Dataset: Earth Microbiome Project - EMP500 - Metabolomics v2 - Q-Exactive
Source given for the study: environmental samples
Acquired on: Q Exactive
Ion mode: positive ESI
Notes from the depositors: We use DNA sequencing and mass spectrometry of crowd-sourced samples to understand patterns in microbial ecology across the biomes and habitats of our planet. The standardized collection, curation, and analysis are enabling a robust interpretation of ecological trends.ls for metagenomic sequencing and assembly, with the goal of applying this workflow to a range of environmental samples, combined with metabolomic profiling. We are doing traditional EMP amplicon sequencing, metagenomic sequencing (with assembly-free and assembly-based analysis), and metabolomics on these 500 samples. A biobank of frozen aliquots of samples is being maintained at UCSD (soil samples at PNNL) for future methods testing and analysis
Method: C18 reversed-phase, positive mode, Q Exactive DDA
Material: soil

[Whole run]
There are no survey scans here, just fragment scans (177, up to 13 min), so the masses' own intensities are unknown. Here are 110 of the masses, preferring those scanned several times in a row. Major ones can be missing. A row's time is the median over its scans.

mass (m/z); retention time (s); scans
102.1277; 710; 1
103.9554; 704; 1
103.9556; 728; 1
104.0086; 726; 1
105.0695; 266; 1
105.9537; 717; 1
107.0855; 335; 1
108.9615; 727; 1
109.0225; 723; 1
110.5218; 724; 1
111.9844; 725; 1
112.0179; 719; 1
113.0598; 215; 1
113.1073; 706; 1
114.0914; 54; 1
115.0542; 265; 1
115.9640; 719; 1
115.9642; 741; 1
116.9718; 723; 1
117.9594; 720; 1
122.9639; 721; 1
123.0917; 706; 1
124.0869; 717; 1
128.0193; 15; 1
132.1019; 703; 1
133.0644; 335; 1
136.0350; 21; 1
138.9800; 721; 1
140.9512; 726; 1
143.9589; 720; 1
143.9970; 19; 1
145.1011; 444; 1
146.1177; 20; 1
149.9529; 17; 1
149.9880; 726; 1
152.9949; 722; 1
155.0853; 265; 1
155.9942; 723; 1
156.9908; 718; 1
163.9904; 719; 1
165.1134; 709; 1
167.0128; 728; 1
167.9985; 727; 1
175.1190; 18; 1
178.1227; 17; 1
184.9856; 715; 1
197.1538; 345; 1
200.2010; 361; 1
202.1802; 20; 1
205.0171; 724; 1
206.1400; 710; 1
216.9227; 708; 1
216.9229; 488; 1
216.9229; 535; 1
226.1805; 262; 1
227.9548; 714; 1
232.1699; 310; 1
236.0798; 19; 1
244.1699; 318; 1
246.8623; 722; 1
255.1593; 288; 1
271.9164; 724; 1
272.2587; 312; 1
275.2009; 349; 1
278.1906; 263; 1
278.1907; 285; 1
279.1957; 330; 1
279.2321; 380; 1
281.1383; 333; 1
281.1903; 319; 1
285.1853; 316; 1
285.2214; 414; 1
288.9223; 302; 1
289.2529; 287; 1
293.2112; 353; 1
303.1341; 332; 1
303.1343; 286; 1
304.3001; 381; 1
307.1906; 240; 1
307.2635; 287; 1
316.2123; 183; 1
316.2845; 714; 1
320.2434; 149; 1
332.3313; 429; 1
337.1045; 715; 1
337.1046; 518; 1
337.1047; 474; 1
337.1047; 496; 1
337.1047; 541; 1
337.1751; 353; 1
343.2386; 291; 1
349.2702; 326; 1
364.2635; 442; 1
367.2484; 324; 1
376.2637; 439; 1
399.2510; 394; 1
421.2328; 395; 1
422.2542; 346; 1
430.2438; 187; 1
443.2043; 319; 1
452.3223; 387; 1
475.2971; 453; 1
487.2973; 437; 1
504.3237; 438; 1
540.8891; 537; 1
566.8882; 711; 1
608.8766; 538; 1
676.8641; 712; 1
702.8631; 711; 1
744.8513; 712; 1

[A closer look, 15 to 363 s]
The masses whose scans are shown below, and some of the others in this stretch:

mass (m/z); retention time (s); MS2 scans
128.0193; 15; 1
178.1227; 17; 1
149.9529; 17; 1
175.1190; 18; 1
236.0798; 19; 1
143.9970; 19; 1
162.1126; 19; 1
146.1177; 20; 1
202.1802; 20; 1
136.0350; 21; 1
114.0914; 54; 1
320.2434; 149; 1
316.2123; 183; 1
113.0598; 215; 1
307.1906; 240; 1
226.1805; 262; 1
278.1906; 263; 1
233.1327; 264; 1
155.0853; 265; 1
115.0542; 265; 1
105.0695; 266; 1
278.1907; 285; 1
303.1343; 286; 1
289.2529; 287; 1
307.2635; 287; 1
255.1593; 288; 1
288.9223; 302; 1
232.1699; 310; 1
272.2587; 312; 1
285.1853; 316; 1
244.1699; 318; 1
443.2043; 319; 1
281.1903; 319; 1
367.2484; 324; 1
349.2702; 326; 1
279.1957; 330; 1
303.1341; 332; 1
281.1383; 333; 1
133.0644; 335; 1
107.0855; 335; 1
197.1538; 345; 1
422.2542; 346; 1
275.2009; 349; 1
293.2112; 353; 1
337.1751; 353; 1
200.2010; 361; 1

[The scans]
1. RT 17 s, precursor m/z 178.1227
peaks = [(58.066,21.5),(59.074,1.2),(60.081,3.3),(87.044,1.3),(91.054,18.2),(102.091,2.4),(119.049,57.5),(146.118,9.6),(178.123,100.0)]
The ion is C11H16NO+. Confidence 1.00.
Peaks:
m/z 178.123 C11H16NO+ precursor
m/z 119.049 C8H7O+ loss of C3H9N
m/z 102.091 C5H12NO+ loss of C6H4
m/z 91.054 C7H7+ loss of C4H9NO
m/z 60.081 C3H10N+
m/z 58.066 C3H8N+
Possible structures for C11H16NO [M]+ (probability):
(3-formylphenyl)methyl-trimethylazanium, C[N+](C)(C)Cc1cccc(C=O)c1: 0.34
(2-formylphenyl)methyl-trimethylazanium, C[N+](C)(C)Cc1ccccc1C=O: 0.27
trimethyl(phenacyl)azanium, C[N+](C)(C)CC(=O)c1ccccc1: 0.16
(4-formylphenyl)methyl-trimethylazanium, C[N+](C)(C)Cc1ccc(C=O)cc1: 0.04
none of these: 0.19

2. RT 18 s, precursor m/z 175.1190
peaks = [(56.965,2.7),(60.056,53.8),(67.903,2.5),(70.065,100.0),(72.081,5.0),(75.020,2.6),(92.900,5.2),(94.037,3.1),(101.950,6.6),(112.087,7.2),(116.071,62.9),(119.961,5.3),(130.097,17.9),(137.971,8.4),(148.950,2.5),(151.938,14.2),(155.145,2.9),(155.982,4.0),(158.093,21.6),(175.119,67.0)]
C6H14N4O2, seen as [M+H]+. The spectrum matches Arginine, NC(=N)NCCCC(N)C(=O)O (MSI level 2). Class: Carboxylic acids and derivatives.
Peaks:
m/z 175.119 C6H15N4O2+ precursor
m/z 158.093 C6H12N3O2+ loss of NH3
m/z 130.097 C5H12N3O+ loss of CH3NO
m/z 116.071 C5H10NO2+ from *CCCC(N)C(=O)O
m/z 112.087 C5H10N3+ loss of CH5NO2
m/z 72.081 C4H10N+
m/z 70.065 C4H8N+

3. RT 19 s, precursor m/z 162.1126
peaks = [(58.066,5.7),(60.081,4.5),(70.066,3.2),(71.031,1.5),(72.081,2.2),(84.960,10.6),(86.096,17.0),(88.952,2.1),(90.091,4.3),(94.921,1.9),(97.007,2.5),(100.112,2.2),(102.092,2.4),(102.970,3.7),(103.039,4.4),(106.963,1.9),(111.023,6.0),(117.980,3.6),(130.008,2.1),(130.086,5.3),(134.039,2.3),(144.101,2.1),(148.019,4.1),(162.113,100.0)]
The ion is C7H16NO3+. Confidence 1.00.
Peaks:
m/z 162.113 C7H16NO3+ precursor
m/z 144.101 C7H14NO2+ loss of H2O
m/z 130.086 C6H12NO2+ loss of CH4O
m/z 103.039 C4H7O3+ loss of C3H9N
m/z 102.092 C5H12NO+ loss of C2H4O2
m/z 100.112 C6H14N+ loss of CH2O3
m/z 90.091 C4H12NO+ loss of C3H4O2
m/z 86.096 C5H12N+ loss of C2H4O3
m/z 72.081 C4H10N+ loss of C3H6O3
m/z 70.066 C4H8N+ loss of C3H8O3
m/z 60.081 C3H10N+
m/z 58.066 C3H8N+

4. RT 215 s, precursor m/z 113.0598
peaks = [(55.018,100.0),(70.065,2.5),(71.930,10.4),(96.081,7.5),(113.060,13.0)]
The ion is C6H9O2+. Confidence 0.99.
Peaks:
m/z 113.060 C6H9O2+ precursor
m/z 55.018 C3H3O+ loss of C3H6O

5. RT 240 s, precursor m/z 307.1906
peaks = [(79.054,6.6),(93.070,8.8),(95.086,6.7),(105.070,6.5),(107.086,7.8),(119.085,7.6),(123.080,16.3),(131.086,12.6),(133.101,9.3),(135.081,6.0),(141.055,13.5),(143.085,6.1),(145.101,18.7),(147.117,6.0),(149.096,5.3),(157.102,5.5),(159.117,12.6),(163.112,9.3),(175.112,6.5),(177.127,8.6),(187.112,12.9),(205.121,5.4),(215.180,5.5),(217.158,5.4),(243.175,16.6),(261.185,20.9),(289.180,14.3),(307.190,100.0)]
The ion is C18H27O4+. Confidence 0.99.
Peaks:
m/z 307.190 C18H27O4+ precursor
m/z 289.180 C18H25O3+ loss of H2O
m/z 261.185 C17H25O2+ loss of CH2O2
m/z 243.175 C17H23O+ loss of CH2O2 + H2O
m/z 217.158 C15H21O+ loss of C3H6O3
m/z 215.180 C16H23+ loss of C2H4O4
m/z 187.112 C13H15O+
m/z 177.127 C12H17O+
m/z 175.112 C12H15O+
m/z 163.112 C11H15O+
m/z 159.117 C12H15+
m/z 157.102 C12H13+
m/z 149.096 C10H13O+
m/z 147.117 C11H15+
m/z 145.101 C11H13+
m/z 143.085 C11H11+
m/z 141.055 C7H9O3+
m/z 135.081 C9H11O+
m/z 133.101 C10H13+
m/z 131.086 C10H11+
m/z 123.080 C8H11O+
m/z 119.085 C9H11+
m/z 107.086 C8H11+
m/z 105.070 C8H9+
m/z 95.086 C7H11+
m/z 93.070 C7H9+
m/z 79.054 C6H7+

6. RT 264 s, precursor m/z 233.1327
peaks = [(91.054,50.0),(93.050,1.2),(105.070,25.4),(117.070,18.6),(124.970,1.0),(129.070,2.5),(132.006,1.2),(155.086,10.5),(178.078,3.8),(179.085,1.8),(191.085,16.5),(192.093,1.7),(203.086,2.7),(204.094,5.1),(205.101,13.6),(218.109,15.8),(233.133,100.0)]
The ion is C18H17+. Confidence 1.00.
Peaks:
m/z 233.133 C18H17+ precursor
m/z 218.109 C17H14+•
m/z 205.101 C16H13+ loss of C2H4
m/z 204.094 C16H12+•
m/z 203.086 C16H11+ loss of C2H6
m/z 191.085 C15H11+ loss of C3H6
m/z 155.086 C12H11+ loss of C6H6
m/z 129.070 C10H9+
m/z 117.070 C9H9+
m/z 105.070 C8H9+
m/z 91.054 C7H7+

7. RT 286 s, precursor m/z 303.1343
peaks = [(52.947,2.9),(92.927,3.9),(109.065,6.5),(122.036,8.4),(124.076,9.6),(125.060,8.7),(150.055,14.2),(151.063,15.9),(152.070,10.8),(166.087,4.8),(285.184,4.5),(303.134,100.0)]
The ion is C16H19N2O4+. Confidence 0.99.
Peaks:
m/z 303.134 C16H19N2O4+ precursor
m/z 166.087 C9H12NO2+
m/z 152.070 C8H10NO2+
m/z 151.063 C8H9NO2+•
m/z 150.055 C8H8NO2+
m/z 125.060 C7H9O2+
m/z 124.076 C7H10NO+
m/z 122.036 C7H6O2+•
m/z 109.065 C7H9O+

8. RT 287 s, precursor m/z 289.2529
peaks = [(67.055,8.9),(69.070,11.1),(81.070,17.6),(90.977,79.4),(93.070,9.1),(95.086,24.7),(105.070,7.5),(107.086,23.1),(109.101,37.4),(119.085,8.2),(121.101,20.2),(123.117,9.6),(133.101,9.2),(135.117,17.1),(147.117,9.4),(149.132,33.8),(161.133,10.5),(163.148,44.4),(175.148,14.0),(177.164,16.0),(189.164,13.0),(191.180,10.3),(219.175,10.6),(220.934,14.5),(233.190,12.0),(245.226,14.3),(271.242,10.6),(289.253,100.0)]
The ion is C20H33O+. Confidence 1.00.
Peaks:
m/z 289.253 C20H33O+ precursor
m/z 271.242 C20H31+ loss of H2O
m/z 245.226 C18H29+ loss of C2H4O
m/z 233.190 C16H25O+ loss of C4H8
m/z 219.175 C15H23O+ loss of C5H10
m/z 191.180 C14H23+ loss of C6H10O
m/z 189.164 C14H21+
m/z 177.164 C13H21+
m/z 175.148 C13H19+
m/z 163.148 C12H19+
m/z 161.133 C12H17+
m/z 149.132 C11H17+
m/z 147.117 C11H15+
m/z 135.117 C10H15+
m/z 133.101 C10H13+
m/z 123.117 C9H15+
m/z 121.101 C9H13+
m/z 119.085 C9H11+
m/z 109.101 C8H13+
m/z 107.086 C8H11+
m/z 105.070 C8H9+
m/z 95.086 C7H11+
m/z 93.070 C7H9+
m/z 81.070 C6H9+
m/z 69.070 C5H9+
m/z 67.055 C5H7+

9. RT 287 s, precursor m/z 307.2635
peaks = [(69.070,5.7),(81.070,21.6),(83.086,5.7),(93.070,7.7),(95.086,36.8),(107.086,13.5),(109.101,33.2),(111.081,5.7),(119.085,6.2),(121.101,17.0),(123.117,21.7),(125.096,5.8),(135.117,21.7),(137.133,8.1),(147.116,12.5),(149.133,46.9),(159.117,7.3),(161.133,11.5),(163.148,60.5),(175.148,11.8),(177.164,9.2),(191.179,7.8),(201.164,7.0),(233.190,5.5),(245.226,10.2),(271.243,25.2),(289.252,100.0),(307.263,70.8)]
The ion is C20H35O2+. Confidence 1.00.
Peaks:
m/z 307.263 C20H35O2+ precursor
m/z 289.252 C20H33O+ loss of H2O
m/z 271.243 C20H31+ loss of 2 H2O
m/z 245.226 C18H29+ loss of C2H6O2
m/z 233.190 C16H25O+ loss of C4H10O
m/z 191.179 C14H23+
m/z 177.164 C13H21+
m/z 175.148 C13H19+
m/z 163.148 C12H19+
m/z 161.133 C12H17+
m/z 159.117 C12H15+
m/z 149.133 C11H17+
m/z 147.116 C11H15+
m/z 137.133 C10H17+
m/z 135.117 C10H15+
m/z 125.096 C8H13O+
m/z 123.117 C9H15+
m/z 121.101 C9H13+
m/z 119.085 C9H11+
m/z 111.081 C7H11O+
m/z 109.101 C8H13+
m/z 107.086 C8H11+
m/z 95.086 C7H11+
m/z 93.070 C7H9+
m/z 83.086 C6H11+
m/z 81.070 C6H9+
m/z 69.070 C5H9+

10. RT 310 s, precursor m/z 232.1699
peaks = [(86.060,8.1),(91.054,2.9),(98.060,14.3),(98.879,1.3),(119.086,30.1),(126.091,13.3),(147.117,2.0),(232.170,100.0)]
C15H22NO+; most likely C15H21NO as [M+H]+. No structure assigned. Confidence 0.97. Class: Benzene and substituted derivatives.
Peaks:
m/z 232.170 C15H22NO+ precursor
m/z 147.117 C11H15+ loss of C4H7NO
m/z 126.091 C7H12NO+
m/z 119.086 C9H11+
m/z 98.060 C5H8NO+
m/z 91.054 C7H7+
m/z 86.060 C4H8NO+

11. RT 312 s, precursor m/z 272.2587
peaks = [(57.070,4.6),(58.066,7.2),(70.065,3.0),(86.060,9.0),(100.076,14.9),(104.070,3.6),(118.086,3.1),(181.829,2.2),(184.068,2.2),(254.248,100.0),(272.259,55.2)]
C16H34NO2+; most likely C16H33NO2 as [M+H]+. No structure assigned. Confidence 0.80.
Peaks:
m/z 272.259 C16H34NO2+ precursor
m/z 254.248 C16H32NO+ loss of H2O
m/z 100.076 C5H10NO+
m/z 86.060 C4H8NO+
m/z 58.066 C3H8N+
m/z 57.070 C4H9+
Possible structures for C16H33NO2 [M+H]+ (probability):
CCCCCCCCCCCCN1CCOC(O)C1 (in silico): 0.11
none of these: 0.89

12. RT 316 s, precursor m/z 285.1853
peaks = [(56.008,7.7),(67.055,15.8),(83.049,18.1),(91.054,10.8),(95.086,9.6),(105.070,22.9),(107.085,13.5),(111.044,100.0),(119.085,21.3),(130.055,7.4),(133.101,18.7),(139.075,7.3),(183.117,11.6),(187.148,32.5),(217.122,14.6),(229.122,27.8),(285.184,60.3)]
Ion formula probably C19H25O2+. A better scan would help confirm this. Confidence 0.88.
Peaks:
m/z 285.184 C19H25O2+ precursor
m/z 229.122 C15H17O2+ loss of C4H8
m/z 217.122 C14H17O2+ loss of C5H8
m/z 187.148 C14H19+ loss of C5H6O2
m/z 183.117 C14H15+
m/z 139.075 C8H11O2+
m/z 133.101 C10H13+
m/z 119.085 C9H11+
m/z 111.044 C6H7O2+
m/z 107.085 C8H11+
m/z 105.070 C8H9+
m/z 95.086 C7H11+
m/z 91.054 C7H7+
m/z 83.049 C5H7O+
m/z 67.055 C5H7+

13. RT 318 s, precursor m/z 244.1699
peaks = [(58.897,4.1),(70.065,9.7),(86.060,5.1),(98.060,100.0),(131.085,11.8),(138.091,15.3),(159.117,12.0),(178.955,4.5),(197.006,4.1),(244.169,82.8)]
Ion formula probably C16H22NO+. Confidence 0.88.
Peaks:
m/z 244.169 C16H22NO+ precursor
m/z 159.117 C12H15+ loss of C4H7NO
m/z 138.091 C8H12NO+
m/z 131.085 C10H11+
m/z 98.060 C5H8NO+
m/z 86.060 C4H8NO+
m/z 70.065 C4H8N+

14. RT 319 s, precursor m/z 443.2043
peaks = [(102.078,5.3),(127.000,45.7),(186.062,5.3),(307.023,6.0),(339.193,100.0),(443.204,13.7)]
The ion is C23H32NaO7+. Confidence 0.95. Class: Prenol lipids.
Peaks:
m/z 443.204 C23H32NaO7+ precursor
m/z 339.193 C20H28NaO3+
m/z 127.000 C3H4NaO4+

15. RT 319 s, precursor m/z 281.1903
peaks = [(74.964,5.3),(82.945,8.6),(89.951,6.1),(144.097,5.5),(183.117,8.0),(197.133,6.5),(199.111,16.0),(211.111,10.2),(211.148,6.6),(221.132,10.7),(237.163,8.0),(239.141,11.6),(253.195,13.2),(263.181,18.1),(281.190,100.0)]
Ion formula probably C20H25O+. Confidence 0.65.
Peaks:
m/z 281.190 C20H25O+ precursor
m/z 253.195 C19H25+ loss of CO
m/z 237.163 C18H21+ loss of C2H4O
m/z 221.132 C17H17+ loss of C3H8O
m/z 211.148 C16H19+ loss of C4H6O
m/z 211.111 C15H15O+ loss of C5H10
m/z 199.111 C14H15O+ loss of C6H10
m/z 197.133 C15H17+ loss of C5H8O
m/z 183.117 C14H15+ loss of C6H10O
Possible structures (probability):
1-(3-hex-1-ynyl-1H-inden-2-yl)pentan-1-one, CCCCC#CC1=C(C(=O)CCCC)Cc2ccccc21 as [M+H]+: 0.19
microstegiol, Cc1ccc2c3c1CCCC(C)(C)C3(O)C(=O)C(C(C)C)=C2 as [M+H-H2O]+: 0.13
CC(C)c1ccc2c(c1)CCC1=CC(=O)C3(C)CCCC123 as [M+H]+: 0.07
Cc1ccc2c3c1CCCC(C)(O)C3(C)C(=O)C(C(C)C)=C2 as [M+H-H2O]+: 0.04
none of these: 0.57

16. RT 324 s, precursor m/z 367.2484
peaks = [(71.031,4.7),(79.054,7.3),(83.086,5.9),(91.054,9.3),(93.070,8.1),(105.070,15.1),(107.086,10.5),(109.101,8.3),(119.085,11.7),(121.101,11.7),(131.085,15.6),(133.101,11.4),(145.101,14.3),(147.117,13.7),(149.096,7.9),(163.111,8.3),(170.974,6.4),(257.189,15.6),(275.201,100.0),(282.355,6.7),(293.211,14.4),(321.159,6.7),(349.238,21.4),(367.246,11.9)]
The ion is C21H35O5+. Confidence 1.00.
Peaks:
m/z 367.246 C21H35O5+ precursor
m/z 349.238 C21H33O4+ loss of H2O
m/z 293.211 C18H29O3+ loss of C3H6O2
m/z 275.201 C18H27O2+ loss of C3H8O3
m/z 257.189 C18H25O+
m/z 163.111 C11H15O+
m/z 149.096 C10H13O+
m/z 147.117 C11H15+
m/z 145.101 C11H13+
m/z 133.101 C10H13+
m/z 131.085 C10H11+
m/z 121.101 C9H13+
m/z 119.085 C9H11+
m/z 109.101 C8H13+
m/z 107.086 C8H11+
m/z 105.070 C8H9+
m/z 93.070 C7H9+
m/z 91.054 C7H7+
m/z 83.086 C6H11+
m/z 79.054 C6H7+

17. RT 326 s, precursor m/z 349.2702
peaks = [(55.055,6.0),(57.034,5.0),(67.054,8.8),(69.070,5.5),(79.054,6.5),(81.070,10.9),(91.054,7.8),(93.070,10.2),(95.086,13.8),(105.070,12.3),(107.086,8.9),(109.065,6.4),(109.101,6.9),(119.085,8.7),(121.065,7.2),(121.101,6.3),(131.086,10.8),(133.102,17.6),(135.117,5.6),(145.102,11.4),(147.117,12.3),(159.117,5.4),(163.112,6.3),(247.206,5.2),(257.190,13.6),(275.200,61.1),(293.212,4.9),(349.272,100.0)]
Ion formula probably C20H38NaO3+. This ion alone may not settle the call. Confidence 0.77.
Peaks:
m/z 349.272 C20H38NaO3+ precursor
m/z 247.206 C17H27O+
m/z 163.112 C11H15O+
m/z 159.117 C12H15+
m/z 147.117 C11H15+
m/z 145.102 C11H13+
m/z 135.117 C10H15+
m/z 133.102 C10H13+
m/z 131.086 C10H11+
m/z 121.101 C9H13+
m/z 121.065 C8H9O+
m/z 119.085 C9H11+
m/z 109.101 C8H13+
m/z 109.065 C7H9O+
m/z 107.086 C8H11+
m/z 105.070 C8H9+
m/z 95.086 C7H11+
m/z 93.070 C7H9+
m/z 91.054 C7H7+
m/z 81.070 C6H9+
m/z 79.054 C6H7+
m/z 69.070 C5H9+
m/z 67.054 C5H7+
m/z 57.034 C3H5O+
m/z 55.055 C4H7+

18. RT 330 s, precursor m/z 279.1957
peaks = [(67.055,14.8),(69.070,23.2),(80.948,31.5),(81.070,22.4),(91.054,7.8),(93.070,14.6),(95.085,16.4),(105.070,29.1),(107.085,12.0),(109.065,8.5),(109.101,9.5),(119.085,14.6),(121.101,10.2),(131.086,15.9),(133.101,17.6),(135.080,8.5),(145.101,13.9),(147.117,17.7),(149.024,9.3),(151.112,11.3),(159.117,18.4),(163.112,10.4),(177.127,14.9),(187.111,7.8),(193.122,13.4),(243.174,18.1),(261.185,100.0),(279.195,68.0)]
The ion is C17H27O3+. Confidence 1.00.
Peaks:
m/z 279.195 C17H27O3+ precursor
m/z 261.185 C17H25O2+ loss of H2O
m/z 243.174 C17H23O+ loss of 2 H2O
m/z 193.122 C12H17O2+ loss of C5H10O
m/z 177.127 C12H17O+
m/z 163.112 C11H15O+
m/z 159.117 C12H15+
m/z 151.112 C10H15O+
m/z 147.117 C11H15+
m/z 145.101 C11H13+
m/z 135.080 C9H11O+
m/z 133.101 C10H13+
m/z 131.086 C10H11+
m/z 121.101 C9H13+
m/z 119.085 C9H11+
m/z 109.101 C8H13+
m/z 109.065 C7H9O+
m/z 107.085 C8H11+
m/z 105.070 C8H9+
m/z 95.085 C7H11+
m/z 93.070 C7H9+
m/z 91.054 C7H7+
m/z 81.070 C6H9+
m/z 69.070 C5H9+
m/z 67.055 C5H7+

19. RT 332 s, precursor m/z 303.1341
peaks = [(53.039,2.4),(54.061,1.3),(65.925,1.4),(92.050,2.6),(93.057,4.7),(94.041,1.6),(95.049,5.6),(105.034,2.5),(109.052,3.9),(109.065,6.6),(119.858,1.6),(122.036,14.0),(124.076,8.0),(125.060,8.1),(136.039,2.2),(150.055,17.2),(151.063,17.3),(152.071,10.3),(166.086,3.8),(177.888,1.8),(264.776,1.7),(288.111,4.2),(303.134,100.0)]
The ion is C16H19N2O4+. Confidence 0.99.
Peaks:
m/z 303.134 C16H19N2O4+ precursor
m/z 288.111 C15H16N2O4+•
m/z 166.086 C9H12NO2+
m/z 152.071 C8H10NO2+
m/z 151.063 C8H9NO2+•
m/z 150.055 C8H8NO2+
m/z 136.039 C7H6NO2+
m/z 125.060 C7H9O2+
m/z 124.076 C7H10NO+
m/z 122.036 C7H6O2+•
m/z 109.065 C7H9O+
m/z 109.052 C6H7NO+•
m/z 105.034 C7H5O+
m/z 95.049 C6H7O+
m/z 93.057 C6H7N+•
m/z 92.050 C6H6N+
m/z 53.039 C4H5+

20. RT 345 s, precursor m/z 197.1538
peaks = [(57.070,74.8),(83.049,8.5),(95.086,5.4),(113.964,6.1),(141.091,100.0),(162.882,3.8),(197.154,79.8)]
C12H21O2+; most likely C12H20O2 as [M+H]+. No structure assigned. Confidence 0.96.
Peaks:
m/z 197.154 C12H21O2+ precursor
m/z 141.091 C8H13O2+ loss of C4H8
m/z 95.086 C7H11+
m/z 83.049 C5H7O+
m/z 57.070 C4H9+
Possible structures for C12H20O2 [M+H]+ (probability):
2-tert-butyl-5,5-dimethylcyclohexane-1,3-dione, CC1(C)CC(=O)C(C(C)(C)C)C(=O)C1: 0.44
5,5-dimethyl-3-(2-methylpropoxy)cyclohex-2-en-1-one, CC(C)COC1=CC(=O)CC(C)(C)C1: 0.06
none of these: 0.50

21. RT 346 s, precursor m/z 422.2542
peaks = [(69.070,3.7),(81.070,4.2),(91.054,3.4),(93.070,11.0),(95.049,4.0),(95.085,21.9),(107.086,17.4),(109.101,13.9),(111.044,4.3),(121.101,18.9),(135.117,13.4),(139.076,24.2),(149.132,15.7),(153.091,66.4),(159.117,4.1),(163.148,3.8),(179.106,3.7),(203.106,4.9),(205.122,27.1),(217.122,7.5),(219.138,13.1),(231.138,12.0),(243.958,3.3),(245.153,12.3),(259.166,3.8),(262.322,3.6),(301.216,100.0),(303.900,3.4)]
C23H36NO6+; most likely C23H32O6 as [M+NH4]+. No structure assigned. Confidence 0.80.
Peaks:
m/z 301.216 C20H29O2+
m/z 245.153 C16H21O2+
m/z 231.138 C15H19O2+
m/z 219.138 C14H19O2+
m/z 217.122 C14H17O2+
m/z 205.122 C13H17O2+
m/z 203.106 C13H15O2+
m/z 159.117 C12H15+
m/z 153.091 C9H13O2+
m/z 149.132 C11H17+
m/z 139.076 C8H11O2+
m/z 135.117 C10H15+
m/z 121.101 C9H13+
m/z 111.044 C6H7O2+
m/z 109.101 C8H13+
m/z 107.086 C8H11+
m/z 95.085 C7H11+
m/z 93.070 C7H9+
m/z 81.070 C6H9+

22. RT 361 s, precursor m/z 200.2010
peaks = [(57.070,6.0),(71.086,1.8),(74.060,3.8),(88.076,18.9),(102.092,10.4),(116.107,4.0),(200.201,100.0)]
C12H26NO+; most likely C12H25NO as [M+H]+. No structure assigned. Confidence 0.98. Class: Fatty Acyls.
Peaks:
m/z 200.201 C12H26NO+ precursor
m/z 116.107 C6H14NO+ loss of C6H12
m/z 102.092 C5H12NO+ loss of C7H14
m/z 88.076 C4H10NO+
m/z 74.060 C3H8NO+
m/z 71.086 C5H11+
m/z 57.070 C4H9+
Possible structures for C12H25NO [M+H]+ (probability):
Dodecanamide, CCCCCCCCCCCC(N)=O: 0.38
N,N-Dimethyldecanamide, CCCCCCCCCC(=O)N(C)C: 0.06
none of these: 0.56

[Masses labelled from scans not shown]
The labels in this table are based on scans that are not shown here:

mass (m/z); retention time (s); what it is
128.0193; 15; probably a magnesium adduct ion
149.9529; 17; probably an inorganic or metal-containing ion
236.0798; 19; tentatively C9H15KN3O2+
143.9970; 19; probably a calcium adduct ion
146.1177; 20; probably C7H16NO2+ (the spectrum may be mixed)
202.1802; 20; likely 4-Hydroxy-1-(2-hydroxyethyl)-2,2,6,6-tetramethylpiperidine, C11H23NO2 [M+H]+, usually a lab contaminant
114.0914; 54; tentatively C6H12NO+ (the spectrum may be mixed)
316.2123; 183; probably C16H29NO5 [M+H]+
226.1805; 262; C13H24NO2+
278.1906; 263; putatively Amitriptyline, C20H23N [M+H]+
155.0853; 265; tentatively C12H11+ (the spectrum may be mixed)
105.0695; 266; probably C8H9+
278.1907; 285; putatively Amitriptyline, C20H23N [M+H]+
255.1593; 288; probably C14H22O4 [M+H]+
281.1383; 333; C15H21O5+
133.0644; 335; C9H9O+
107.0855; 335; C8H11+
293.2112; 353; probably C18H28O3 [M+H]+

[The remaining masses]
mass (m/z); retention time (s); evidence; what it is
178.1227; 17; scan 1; C11H16NO+
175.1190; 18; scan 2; putatively Arginine, C6H14N4O2 [M+H]+
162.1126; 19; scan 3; C7H16NO3+
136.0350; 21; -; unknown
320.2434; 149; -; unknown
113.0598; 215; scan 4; C6H9O2+
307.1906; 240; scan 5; C18H27O4+
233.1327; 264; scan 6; C18H17+
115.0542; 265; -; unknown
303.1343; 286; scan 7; C16H19N2O4+
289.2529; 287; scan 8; C20H33O+
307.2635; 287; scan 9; C20H35O2+
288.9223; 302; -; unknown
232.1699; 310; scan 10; probably C15H21NO [M+H]+
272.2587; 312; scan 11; probably C16H33NO2 [M+H]+
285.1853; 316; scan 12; tentatively C19H25O2+
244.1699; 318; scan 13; tentatively C16H22NO+
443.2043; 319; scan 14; C23H32NaO7+
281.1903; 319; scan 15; tentatively C20H25O+
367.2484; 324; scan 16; C21H35O5+
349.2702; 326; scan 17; tentatively C20H38NaO3+
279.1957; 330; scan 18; C17H27O3+
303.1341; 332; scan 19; C16H19N2O4+
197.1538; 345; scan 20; probably C12H20O2 [M+H]+
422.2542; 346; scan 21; probably C23H32O6 [M+NH4]+
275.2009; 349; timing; probably [M+H-H2O]+ of the molecule that gives 293.2112 (C18H28O3)
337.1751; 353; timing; probably [M+2Na-H]+ of the molecule that gives 293.2112 (C18H28O3)
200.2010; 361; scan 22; probably C12H25NO [M+H]+

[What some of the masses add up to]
- At 353 s, 3 masses probably come from one molecule, C18H28O3: 293.2112 [M+H]+, 275.2009 [M+H-H2O]+ and 337.1751 [M+2Na-H]+.